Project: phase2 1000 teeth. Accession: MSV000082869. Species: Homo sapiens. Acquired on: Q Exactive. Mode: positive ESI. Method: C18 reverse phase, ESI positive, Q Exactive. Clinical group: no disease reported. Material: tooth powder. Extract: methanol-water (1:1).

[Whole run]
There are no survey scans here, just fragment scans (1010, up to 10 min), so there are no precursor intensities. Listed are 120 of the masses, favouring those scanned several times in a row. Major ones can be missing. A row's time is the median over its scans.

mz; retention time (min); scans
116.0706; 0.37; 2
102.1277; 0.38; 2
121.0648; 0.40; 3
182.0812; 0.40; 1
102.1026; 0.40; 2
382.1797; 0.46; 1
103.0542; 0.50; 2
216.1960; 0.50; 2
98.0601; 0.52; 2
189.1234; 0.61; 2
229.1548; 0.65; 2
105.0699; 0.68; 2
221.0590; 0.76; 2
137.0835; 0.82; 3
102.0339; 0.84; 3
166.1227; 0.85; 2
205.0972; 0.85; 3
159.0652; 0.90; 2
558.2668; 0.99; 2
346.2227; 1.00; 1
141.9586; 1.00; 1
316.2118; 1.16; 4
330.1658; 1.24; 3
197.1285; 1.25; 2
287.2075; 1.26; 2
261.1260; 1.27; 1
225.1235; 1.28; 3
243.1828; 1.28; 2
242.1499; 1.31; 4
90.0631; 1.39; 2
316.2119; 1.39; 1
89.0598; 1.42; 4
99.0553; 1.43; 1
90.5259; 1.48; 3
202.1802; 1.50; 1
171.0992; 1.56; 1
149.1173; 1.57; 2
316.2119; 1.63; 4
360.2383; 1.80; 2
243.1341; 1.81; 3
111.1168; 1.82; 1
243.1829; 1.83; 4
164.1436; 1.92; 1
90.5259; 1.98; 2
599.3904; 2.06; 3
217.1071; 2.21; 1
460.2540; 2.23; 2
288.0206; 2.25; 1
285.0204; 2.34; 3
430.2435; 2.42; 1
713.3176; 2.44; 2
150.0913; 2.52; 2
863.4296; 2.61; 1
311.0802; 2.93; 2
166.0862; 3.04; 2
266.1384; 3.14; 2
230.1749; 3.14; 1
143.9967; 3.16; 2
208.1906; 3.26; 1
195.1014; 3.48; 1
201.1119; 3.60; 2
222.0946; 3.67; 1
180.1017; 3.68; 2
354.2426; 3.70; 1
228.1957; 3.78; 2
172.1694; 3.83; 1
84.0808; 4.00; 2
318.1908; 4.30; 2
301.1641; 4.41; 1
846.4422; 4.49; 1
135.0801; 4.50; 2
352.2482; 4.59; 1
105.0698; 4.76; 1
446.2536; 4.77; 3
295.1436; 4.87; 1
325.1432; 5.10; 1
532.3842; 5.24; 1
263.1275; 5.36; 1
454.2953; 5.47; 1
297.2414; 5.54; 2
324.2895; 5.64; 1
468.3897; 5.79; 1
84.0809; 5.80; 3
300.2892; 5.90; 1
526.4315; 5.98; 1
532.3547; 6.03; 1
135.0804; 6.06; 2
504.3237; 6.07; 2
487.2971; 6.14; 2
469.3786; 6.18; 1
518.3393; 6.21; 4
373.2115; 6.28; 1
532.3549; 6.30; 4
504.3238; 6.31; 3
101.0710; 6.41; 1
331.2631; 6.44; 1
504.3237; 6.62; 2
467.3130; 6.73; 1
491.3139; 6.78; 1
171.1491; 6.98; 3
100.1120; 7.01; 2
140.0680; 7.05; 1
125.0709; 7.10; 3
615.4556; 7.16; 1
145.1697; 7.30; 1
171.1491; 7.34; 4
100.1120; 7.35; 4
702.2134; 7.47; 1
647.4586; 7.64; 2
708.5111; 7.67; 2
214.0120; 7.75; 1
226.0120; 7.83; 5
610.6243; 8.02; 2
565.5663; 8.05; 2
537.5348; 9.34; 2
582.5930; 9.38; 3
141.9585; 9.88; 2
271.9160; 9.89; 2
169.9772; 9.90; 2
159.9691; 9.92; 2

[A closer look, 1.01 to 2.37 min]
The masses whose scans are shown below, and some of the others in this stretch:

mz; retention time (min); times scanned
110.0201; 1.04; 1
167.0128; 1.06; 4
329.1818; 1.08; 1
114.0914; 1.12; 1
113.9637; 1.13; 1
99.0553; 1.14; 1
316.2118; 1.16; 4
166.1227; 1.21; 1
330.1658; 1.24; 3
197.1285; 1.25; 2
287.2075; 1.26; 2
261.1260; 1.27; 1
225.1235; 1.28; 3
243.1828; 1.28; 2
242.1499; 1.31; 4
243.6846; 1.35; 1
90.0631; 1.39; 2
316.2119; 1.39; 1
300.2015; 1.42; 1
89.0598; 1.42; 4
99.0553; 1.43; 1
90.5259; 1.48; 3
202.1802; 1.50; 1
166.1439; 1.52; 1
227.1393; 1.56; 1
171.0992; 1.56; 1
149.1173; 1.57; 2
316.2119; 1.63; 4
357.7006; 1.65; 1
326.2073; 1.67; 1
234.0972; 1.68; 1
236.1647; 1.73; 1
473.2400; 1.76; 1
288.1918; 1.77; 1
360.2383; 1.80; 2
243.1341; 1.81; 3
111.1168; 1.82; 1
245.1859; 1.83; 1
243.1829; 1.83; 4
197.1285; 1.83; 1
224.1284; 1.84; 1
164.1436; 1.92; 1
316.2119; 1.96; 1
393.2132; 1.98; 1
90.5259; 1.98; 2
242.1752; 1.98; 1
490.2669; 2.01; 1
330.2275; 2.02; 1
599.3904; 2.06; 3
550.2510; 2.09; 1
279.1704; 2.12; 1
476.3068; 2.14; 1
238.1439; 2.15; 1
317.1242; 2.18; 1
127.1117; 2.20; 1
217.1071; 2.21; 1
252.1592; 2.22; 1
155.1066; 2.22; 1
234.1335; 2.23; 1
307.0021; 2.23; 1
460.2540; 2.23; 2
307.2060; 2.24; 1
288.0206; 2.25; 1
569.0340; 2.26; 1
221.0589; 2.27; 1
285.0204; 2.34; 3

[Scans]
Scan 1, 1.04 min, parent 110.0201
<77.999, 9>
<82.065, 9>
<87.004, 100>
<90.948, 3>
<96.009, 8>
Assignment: Reads as inorganic or metal-containing ion. This scan alone may not settle the call.

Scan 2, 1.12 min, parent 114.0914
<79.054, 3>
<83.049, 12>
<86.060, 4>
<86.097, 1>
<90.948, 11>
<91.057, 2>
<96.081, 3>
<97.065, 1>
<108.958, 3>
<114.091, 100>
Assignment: Tentatively Caprolactam, OC1=NCCCCC1 (C6H11NO, [M+H]+).
Possible structures for C6H11NO [M+H]+ (probability): Caprolactam, OC1=NCCCCC1, p=69% | something else, p=31%
Peak assignments: 79.054: C6H7+ loss of H2O + NH3 | 83.049: C5H7O+ loss of CH5N | 86.060: C4H8NO+ loss of C2H4 | 86.097: C5H12N+ loss of CO | 96.081: C6H10N+ loss of H2O | 97.065: C6H9O+ loss of NH3 | 114.091: C6H12NO+ (precursor)

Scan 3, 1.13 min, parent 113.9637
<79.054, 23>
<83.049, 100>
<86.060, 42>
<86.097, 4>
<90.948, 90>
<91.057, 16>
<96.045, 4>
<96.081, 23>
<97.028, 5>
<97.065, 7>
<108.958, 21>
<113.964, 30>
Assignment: Unknown.

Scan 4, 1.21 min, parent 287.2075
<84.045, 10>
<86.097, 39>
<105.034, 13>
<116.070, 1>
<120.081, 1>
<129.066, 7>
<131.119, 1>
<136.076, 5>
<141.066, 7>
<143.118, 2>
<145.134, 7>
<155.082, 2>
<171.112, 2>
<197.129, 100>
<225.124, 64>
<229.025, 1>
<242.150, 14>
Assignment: Ranked ion formulas (unconfirmed): C13H27N4O3+ 0.72. The first would be C13H26N4O3 as [M+H]+. Assuming C13H27N4O3+: assigned product ions: 242.150 C11H20N3O3+, 197.129 C10H17N2O2+, 145.134 C7H17N2O+, 141.066 C6H9N2O2+, 136.076 C8H10NO+, 129.066 C5H9N2O2+, 105.034 C7H5O+, 86.097 C5H12N+, 84.045 C4H6NO+. Mass differences fit C2H7N to 242.150.

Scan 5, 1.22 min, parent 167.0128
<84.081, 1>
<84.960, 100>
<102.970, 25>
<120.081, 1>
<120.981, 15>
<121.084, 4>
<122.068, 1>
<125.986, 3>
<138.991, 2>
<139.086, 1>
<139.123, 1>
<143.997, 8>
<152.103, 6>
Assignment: Reads as inorganic or metal-containing ion.

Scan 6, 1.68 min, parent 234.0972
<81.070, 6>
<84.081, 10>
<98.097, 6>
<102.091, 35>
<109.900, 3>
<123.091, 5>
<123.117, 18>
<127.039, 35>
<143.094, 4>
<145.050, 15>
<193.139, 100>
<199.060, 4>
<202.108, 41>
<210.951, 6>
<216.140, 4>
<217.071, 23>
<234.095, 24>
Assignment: Composition C9H16NO6+; not identified further.

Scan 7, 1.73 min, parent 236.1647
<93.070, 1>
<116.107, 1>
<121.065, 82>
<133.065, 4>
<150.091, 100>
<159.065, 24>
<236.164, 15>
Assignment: C14H22NO2+; most likely C14H21NO2 as [M+H]+. No structure assigned.
Peak assignments: 121.065: C8H9O+ | 150.091: C9H12NO+ loss of C5H10O | 236.164: C14H22NO2+ (precursor)

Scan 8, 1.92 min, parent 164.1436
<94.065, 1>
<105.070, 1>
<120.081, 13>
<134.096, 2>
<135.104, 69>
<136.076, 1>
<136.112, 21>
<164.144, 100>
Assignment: C11H18N+; most likely C11H17N as [M+H]+. No structure assigned. Class: Benzene and substituted derivatives.
Possible structures for C11H17N [M+H]+ (probability): N,N-diethyl-3-methylaniline, CCN(CC)c1cccc(C)c1, p=48% | N,N-diethyl-4-methylaniline, CCN(CC)c1ccc(C)cc1, p=4% | something else, p=48%
Peak assignments: 120.081: C8H10N+ loss of C3H8 | 135.104: C9H13N+• | 136.112: C9H14N+ loss of C2H4 | 164.144: C11H18N+ (precursor)

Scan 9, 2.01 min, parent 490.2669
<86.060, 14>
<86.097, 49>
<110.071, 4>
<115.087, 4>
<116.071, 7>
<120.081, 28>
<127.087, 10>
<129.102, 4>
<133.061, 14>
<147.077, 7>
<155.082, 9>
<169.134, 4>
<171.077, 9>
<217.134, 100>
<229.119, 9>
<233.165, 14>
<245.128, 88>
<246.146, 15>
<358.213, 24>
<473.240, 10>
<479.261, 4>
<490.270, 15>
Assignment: C24H36N5O6+; most likely C24H35N5O6 as [M+H]+. No structure assigned. Class: Polypeptides.
Possible structures for C24H35N5O6 [M+H]+ (probability): CC(C)CC(NC(=O)C(Cc1ccccc1)NC(=O)C1CCCN1)C(=O)NC(CC(N)=O)C(=O)O (in silico), p=7% | CCC(C)C(NC(=O)C(Cc1ccccc1)NC(=O)C1CCCN1)C(=O)NC(CC(N)=O)C(=O)O (in silico), p=5% | something else, p=88%
Peak assignments: 86.060: C4H8NO+ | 86.097: C5H12N+ | 116.071: C5H10NO2+ | 120.081: C8H10N+ | 127.087: C6H11N2O+ | 129.102: C6H13N2O+ | 133.061: C4H9N2O3+ | 147.077: C5H11N2O3+ | 155.082: C7H11N2O2+ | 171.077: C7H11N2O3+ | 217.134: C13H17N2O+ | 229.119: C10H17N2O4+ | 233.165: C14H21N2O+ | 245.128: C14H17N2O2+ | 246.146: C10H20N3O4+ | 358.213: C20H28N3O3+ | 473.240: C24H33N4O6+ loss of NH3 | 490.270: C24H36N5O6+ (precursor)

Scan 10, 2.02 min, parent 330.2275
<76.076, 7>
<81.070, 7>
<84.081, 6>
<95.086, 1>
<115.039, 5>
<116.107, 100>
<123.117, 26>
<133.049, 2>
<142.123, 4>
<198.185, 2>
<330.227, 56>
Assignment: C17H32NO5+; most likely C17H31NO5 as [M+H]+. No structure assigned. Class: Fatty Acyls.
Possible structures for C17H31NO5 [M+H]+ (probability): COCCN1C(C)(C)CC(OC(=O)CCCC(=O)O)CC1(C)C (in silico), p=9% | COCCN1C(C)(C)CC(OC(=O)CCC(=O)OC)CC1(C)C (in silico), p=6% | something else, p=85%
Peak assignments: 76.076: C3H10NO+ | 81.070: C6H9+ | 84.081: C5H10N+ | 115.039: C5H7O3+ | 116.107: C6H14NO+ | 123.117: C9H15+ | 142.123: C8H16NO+ | 330.227: C17H32NO5+ (precursor)

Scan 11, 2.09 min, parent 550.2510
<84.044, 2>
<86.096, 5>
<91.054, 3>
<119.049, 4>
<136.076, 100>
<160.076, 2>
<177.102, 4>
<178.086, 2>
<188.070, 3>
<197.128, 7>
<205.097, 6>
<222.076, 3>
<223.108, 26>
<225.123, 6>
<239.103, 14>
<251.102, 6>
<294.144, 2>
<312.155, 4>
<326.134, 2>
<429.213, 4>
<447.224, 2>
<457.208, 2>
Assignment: C25H36N5O9+; most likely C25H35N5O9 as [M+H]+. No structure assigned. Class: Polypeptides.
Possible structures for C25H35N5O9 [M+H]+ (probability): CC(C)CC(NC(=O)C1CCC(=O)N1)C(=O)NC(CO)C(=O)NC(Cc1ccc(O)cc1)C(=O)NCC(=O)O (in silico), p=12% | CCC(C)C(NC(=O)C1CCC(=O)N1)C(=O)NC(CO)C(=O)NC(Cc1ccc(O)cc1)C(=O)NCC(=O)O (in silico), p=4% | something else, p=84%
Peak assignments: 86.096: C5H12N+ | 136.076: C8H10NO+ | 197.128: C10H17N2O2+ | 205.097: C11H13N2O2+ | 223.108: C11H15N2O3+ | 225.123: C11H17N2O3+ | 239.103: C11H15N2O4+ | 251.102: C12H15N2O4+

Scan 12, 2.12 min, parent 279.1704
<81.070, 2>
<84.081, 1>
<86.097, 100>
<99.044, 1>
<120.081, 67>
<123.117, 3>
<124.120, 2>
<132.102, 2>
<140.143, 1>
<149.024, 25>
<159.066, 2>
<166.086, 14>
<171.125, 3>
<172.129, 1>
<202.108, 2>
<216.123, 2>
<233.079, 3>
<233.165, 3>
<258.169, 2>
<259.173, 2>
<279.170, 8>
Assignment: Tentatively H-Leu-Phe-OH, CC(C)CC(N)C(=O)NC(Cc1ccccc1)C(=O)O or a related isomer (C15H22N2O3, [M+H]+). Class: Carboxylic acids and derivatives.
Peak assignments: 86.097: C5H12N+ | 120.081: C8H10N+ | 149.024: C8H5O3+ | 166.086: C9H12NO2+ | 279.170: C15H23N2O3+ (precursor)

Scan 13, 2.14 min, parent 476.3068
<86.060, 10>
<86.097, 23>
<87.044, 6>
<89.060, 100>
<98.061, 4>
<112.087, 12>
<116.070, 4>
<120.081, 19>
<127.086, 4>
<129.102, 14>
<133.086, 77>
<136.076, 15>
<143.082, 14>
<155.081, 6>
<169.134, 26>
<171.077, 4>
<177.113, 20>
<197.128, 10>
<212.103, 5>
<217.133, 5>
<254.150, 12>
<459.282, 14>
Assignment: Best ion formula, uncertain: C20H46NO11+. This scan alone may not settle the call.
Peak assignments: 87.044: C4H7O2+ | 89.060: C4H9O2+ | 133.086: C6H13O3+ | 177.113: C8H17O4+ | 459.282: C20H43O11+ loss of NH3

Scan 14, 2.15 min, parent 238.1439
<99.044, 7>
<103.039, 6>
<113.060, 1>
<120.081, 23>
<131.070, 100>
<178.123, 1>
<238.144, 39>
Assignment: C13H20NO3+; most likely C13H19NO3 as [M+H]+. No structure assigned.
Possible structures for C13H19NO3 [M+H]+ (probability): COC(=O)C(C)(O)CCN(C)c1ccccc1 (in silico), p=20% | something else, p=80%
Peak assignments: 99.044: C5H7O2+ | 103.039: C4H7O3+ | 120.081: C8H10N+ | 131.070: C6H11O3+ | 238.144: C13H20NO3+ (precursor)

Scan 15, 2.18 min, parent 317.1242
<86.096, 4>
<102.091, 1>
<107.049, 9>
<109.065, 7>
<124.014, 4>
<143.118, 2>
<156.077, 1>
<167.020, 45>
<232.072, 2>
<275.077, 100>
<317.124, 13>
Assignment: C15H17N4O4+; most likely C15H16N4O4 as [M+H]+. No structure assigned.
Peak assignments: 107.049: C7H7O+ | 109.065: C7H9O+ | 167.020: C5H3N4O3+ | 275.077: C12H11N4O4+ loss of C3H6 | 317.124: C15H17N4O4+ (precursor)

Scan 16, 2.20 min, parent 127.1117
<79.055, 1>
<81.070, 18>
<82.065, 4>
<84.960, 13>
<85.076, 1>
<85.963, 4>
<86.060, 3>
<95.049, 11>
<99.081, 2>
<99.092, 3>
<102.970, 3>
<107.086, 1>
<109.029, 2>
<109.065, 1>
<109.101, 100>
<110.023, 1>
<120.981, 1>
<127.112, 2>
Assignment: Composition C8H15O+; not identified further.
Peak assignments: 81.070: C6H9+ loss of C2H6O | 109.101: C8H13+ loss of H2O | 127.112: C8H15O+ (precursor)

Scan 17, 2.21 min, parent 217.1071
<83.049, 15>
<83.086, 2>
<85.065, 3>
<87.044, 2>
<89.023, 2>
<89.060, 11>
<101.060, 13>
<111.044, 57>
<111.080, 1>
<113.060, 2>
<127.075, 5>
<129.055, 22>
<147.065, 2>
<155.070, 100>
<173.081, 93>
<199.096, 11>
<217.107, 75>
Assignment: Composition C10H17O5+; not identified further.
Peak assignments: 83.049: C5H7O+ | 89.060: C4H9O2+ | 101.060: C5H9O2+ | 111.044: C6H7O2+ | 127.075: C7H11O2+ loss of C3H6O3 | 129.055: C6H9O3+ loss of C4H8O2 | 155.070: C8H11O3+ loss of C2H6O2 | 173.081: C8H13O4+ loss of C2H4O | 199.096: C10H15O4+ loss of H2O | 217.107: C10H17O5+ (precursor)

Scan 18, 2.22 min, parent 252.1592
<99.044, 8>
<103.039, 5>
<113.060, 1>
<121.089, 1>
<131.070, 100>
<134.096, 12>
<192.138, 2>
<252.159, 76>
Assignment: C14H22NO3+; most likely C14H21NO3 as [M+H]+. No structure assigned.
Peak assignments: 99.044: C5H7O2+ | 103.039: C4H7O3+ | 131.070: C6H11O3+ | 134.096: C9H12N+ | 252.159: C14H22NO3+ (precursor)

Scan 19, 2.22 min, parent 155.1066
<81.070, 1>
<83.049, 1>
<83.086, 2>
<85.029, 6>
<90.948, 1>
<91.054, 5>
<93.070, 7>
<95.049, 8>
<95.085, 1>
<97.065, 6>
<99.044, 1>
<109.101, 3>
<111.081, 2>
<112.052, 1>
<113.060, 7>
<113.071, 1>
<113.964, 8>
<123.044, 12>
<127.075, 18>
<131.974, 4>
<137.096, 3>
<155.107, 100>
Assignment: C9H15O2+; most likely C9H14O2 as [M+H]+. No structure assigned.
Possible structures for C9H14O2 [M+H]+ (probability): 4-Oxo-2-nonenal, CCCCCC(=O)C=CC=O, p=6% | 5-pentyl-3H-furan-2-one, CCCCCC1=CCC(=O)O1, p=6% | 2-propan-2-ylcyclohexane-1,4-dione, CC(C)C1CC(=O)CCC1=O, p=3% | something else, p=85%
Peak assignments: 81.070: C6H9+ loss of C3H6O2 | 83.049: C5H7O+ loss of C4H8O | 83.086: C6H11+ loss of C3H4O2 | 85.029: C4H5O2+ loss of C5H10 | 91.054: C7H7+ | 93.070: C7H9+ loss of C2H6O2 | 95.049: C6H7O+ loss of C3H8O | 95.085: C7H11+ loss of C2H4O2 | 97.065: C6H9O+ loss of C3H6O | 99.044: C5H7O2+ loss of C4H8 | 109.101: C8H13+ loss of CH2O2 | 111.081: C7H11O+ loss of C2H4O | 113.060: C6H9O2+ loss of C3H6 | 127.075: C7H11O2+ loss of C2H4 | 137.096: C9H13O+ loss of H2O | 155.107: C9H15O2+ (precursor)

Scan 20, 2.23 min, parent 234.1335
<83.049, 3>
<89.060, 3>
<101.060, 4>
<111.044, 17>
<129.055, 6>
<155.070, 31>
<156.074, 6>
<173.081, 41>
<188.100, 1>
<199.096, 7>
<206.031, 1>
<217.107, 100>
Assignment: Composition C10H20NO5+; not identified further.
Peak assignments: 111.044: C6H7O2+ | 129.055: C6H9O3+ | 155.070: C8H11O3+ | 173.081: C8H13O4+ loss of C2H7NO | 199.096: C10H15O4+ loss of H2O + NH3 | 217.107: C10H17O5+ loss of NH3

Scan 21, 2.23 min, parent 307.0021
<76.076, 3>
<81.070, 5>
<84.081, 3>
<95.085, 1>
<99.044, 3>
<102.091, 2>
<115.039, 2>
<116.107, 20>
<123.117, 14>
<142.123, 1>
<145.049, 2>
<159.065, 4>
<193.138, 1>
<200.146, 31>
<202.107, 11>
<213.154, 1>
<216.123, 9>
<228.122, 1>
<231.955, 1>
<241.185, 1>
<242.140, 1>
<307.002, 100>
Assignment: Composition C10H9ClN4NaO2S+; not identified further. This ion alone may not settle the call.

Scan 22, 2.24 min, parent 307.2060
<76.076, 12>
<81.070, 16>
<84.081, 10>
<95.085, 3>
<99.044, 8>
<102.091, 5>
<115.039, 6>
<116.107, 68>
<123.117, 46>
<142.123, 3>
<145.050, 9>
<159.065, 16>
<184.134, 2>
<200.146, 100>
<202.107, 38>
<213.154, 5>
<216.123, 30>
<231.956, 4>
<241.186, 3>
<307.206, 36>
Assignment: By mass alone: 123.117 C9H15+, 116.107 C6H14NO+, 102.091 C5H12NO+, 99.044 C5H7O2+, 84.081 C5H10N+, 81.070 C6H9+, 76.076 C3H10NO+.

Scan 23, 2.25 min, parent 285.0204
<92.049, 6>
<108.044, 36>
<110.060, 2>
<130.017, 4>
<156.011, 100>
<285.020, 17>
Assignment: Putatively Sulfachloropyridazine (C10H9ClN4O2S, [M+H]+): Nc1ccc(S(=O)(=O)Nc2ccc(Cl)nn2)cc1. Belongs to Benzenoids / Benzene and substituted derivatives.
Peak assignments: 92.049: C6H6N+ (piece *c1ccc(N)cc1) | 108.044: C6H6NO+ | 110.060: C6H8NO+ | 130.017: C4H5ClN3+ (piece *Nc1ccc(Cl)nn1) | 156.011: C6H6NO2S+ (piece *S(=O)(=O)c1ccc(N)cc1) | 285.020: C10H10ClN4O2S+ (precursor)

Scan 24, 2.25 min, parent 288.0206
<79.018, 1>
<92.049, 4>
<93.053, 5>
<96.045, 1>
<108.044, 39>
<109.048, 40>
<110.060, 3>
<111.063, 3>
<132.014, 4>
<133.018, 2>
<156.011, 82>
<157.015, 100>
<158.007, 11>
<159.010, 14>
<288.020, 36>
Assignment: Composition C10H11ClN3O3S+; not identified further.
Peak assignments: 92.049: C6H6N+ | 108.044: C6H6NO+ | 156.011: C6H6NO2S+ | 159.010: C6H7O3S+ | 288.020: C10H11ClN3O3S+ (precursor)

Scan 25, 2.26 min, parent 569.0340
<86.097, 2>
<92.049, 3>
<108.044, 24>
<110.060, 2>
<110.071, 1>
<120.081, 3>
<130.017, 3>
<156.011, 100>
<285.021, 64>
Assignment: Appears at about the same time as scan 23, and together they fit one molecule, C10H9ClN4O2S, as [M+H]+ there and [2M+H]+ here. The ion is then C20H19Cl2N8O4S2+.
Peak assignments: 108.044: C6H6NO+

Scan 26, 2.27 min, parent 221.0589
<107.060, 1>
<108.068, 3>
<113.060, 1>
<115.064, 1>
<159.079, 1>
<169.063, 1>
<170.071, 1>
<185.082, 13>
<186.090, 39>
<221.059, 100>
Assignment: C10H10ClN4+; most likely C10H9ClN4 as [M+H]+. No structure assigned.
Possible structures for C10H9ClN4 [M+H]+ (probability): 4-N-(6-chloropyridazin-3-yl)benzene-1,4-diamine, Nc1ccc(Nc2ccc(Cl)nn2)cc1, p=23% | 4-N-(5-chloropyrimidin-2-yl)benzene-1,4-diamine, Nc1ccc(Nc2ncc(Cl)cn2)cc1, p=4% | Nc1ccc(Nc2nccc(Cl)n2)cc1 (in silico), p=3% | something else, p=70%
Peak assignments: 185.082: C10H9N4+ loss of HCl | 186.090: C10H10N4+• | 221.059: C10H10ClN4+ (precursor)

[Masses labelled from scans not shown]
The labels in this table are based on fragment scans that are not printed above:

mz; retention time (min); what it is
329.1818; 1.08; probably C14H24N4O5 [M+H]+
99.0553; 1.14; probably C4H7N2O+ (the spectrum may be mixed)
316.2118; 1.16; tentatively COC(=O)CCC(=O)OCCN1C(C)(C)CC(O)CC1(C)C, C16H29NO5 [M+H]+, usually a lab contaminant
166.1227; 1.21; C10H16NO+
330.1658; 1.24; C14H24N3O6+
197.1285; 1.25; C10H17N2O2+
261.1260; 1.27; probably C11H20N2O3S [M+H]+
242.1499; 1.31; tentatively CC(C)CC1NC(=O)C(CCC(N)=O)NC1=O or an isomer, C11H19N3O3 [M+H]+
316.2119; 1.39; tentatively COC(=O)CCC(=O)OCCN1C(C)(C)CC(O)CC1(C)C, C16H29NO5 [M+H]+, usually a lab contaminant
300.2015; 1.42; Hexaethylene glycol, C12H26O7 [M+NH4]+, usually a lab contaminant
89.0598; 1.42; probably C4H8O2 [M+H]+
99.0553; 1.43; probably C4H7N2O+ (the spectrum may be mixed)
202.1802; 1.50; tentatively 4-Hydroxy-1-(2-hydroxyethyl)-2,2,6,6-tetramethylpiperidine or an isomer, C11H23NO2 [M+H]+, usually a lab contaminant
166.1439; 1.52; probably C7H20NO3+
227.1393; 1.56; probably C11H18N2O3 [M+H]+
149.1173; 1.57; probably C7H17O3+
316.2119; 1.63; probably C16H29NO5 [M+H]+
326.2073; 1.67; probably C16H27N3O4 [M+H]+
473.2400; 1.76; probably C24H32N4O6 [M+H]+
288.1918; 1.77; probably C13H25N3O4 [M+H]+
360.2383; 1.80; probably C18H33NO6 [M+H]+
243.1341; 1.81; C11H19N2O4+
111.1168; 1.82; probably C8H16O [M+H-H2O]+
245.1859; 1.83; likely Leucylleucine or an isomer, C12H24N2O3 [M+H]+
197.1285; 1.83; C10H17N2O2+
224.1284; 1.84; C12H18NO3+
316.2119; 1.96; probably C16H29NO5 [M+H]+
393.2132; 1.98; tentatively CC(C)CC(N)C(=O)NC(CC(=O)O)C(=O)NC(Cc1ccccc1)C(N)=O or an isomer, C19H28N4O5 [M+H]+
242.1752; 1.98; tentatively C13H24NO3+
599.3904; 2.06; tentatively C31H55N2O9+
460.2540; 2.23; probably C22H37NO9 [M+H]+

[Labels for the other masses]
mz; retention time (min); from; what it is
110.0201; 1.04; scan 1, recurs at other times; probably an inorganic or metal-containing ion (perhaps background, or a peak's tail)
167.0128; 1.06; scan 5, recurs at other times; probably an inorganic or metal-containing ion (perhaps background, or a peak's tail)
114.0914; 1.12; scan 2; tentatively Caprolactam, C6H11NO [M+H]+, usually a lab contaminant
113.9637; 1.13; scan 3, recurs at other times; unknown (perhaps background, or a peak's tail)
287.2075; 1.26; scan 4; unknown
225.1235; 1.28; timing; probably [M+H-NH3]+ of the molecule that gives 242.1499 (tentatively CC(C)CC1NC(=O)C(CCC(N)=O)NC1=O or an isomer)
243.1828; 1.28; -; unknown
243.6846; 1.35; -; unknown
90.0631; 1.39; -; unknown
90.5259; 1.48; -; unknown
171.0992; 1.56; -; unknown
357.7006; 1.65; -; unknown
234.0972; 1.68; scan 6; probably C9H16NO6+
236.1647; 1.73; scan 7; probably C14H21NO2 [M+H]+
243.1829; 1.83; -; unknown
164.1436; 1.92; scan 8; probably C11H17N [M+H]+
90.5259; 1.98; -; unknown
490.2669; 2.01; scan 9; probably C24H35N5O6 [M+H]+
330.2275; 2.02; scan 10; probably C17H31NO5 [M+H]+
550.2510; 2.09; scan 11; probably C25H35N5O9 [M+H]+
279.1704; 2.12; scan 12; tentatively H-Leu-Phe-OH or an isomer, C15H22N2O3 [M+H]+
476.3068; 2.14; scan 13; tentatively C20H46NO11+, in a PEG-type series, so probably a contaminant
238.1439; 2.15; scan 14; probably C13H19NO3 [M+H]+
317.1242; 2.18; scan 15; probably C15H16N4O4 [M+H]+
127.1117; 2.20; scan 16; C8H15O+
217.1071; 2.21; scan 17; C10H17O5+
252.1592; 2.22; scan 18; probably C14H21NO3 [M+H]+
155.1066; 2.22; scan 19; probably C9H14O2 [M+H]+
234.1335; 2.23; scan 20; C10H20NO5+
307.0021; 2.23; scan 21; probably C10H9ClN4NaO2S+
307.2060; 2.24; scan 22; unknown
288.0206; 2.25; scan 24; C10H11ClN3O3S+
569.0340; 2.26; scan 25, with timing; probably [2M+H]+ of the molecule that gives 285.0204 (putatively Sulfachloropyridazine), often an added standard
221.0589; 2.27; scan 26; probably C10H9ClN4 [M+H]+
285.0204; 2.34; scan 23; putatively Sulfachloropyridazine, C10H9ClN4O2S [M+H]+, often an added standard

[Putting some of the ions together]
- At 1.31 min, 2 masses probably come from one molecule, tentatively CC(C)CC1NC(=O)C(CCC(N)=O)NC1=O or an isomer (C11H19N3O3): 242.1499 [M+H]+ and 225.1235 [M+H-NH3]+.
- At 2.34 min, 2 masses probably come from one molecule, putatively Sulfachloropyridazine (C10H9ClN4O2S), often an added standard: 285.0204 [M+H]+ and 569.0340 [2M+H]+.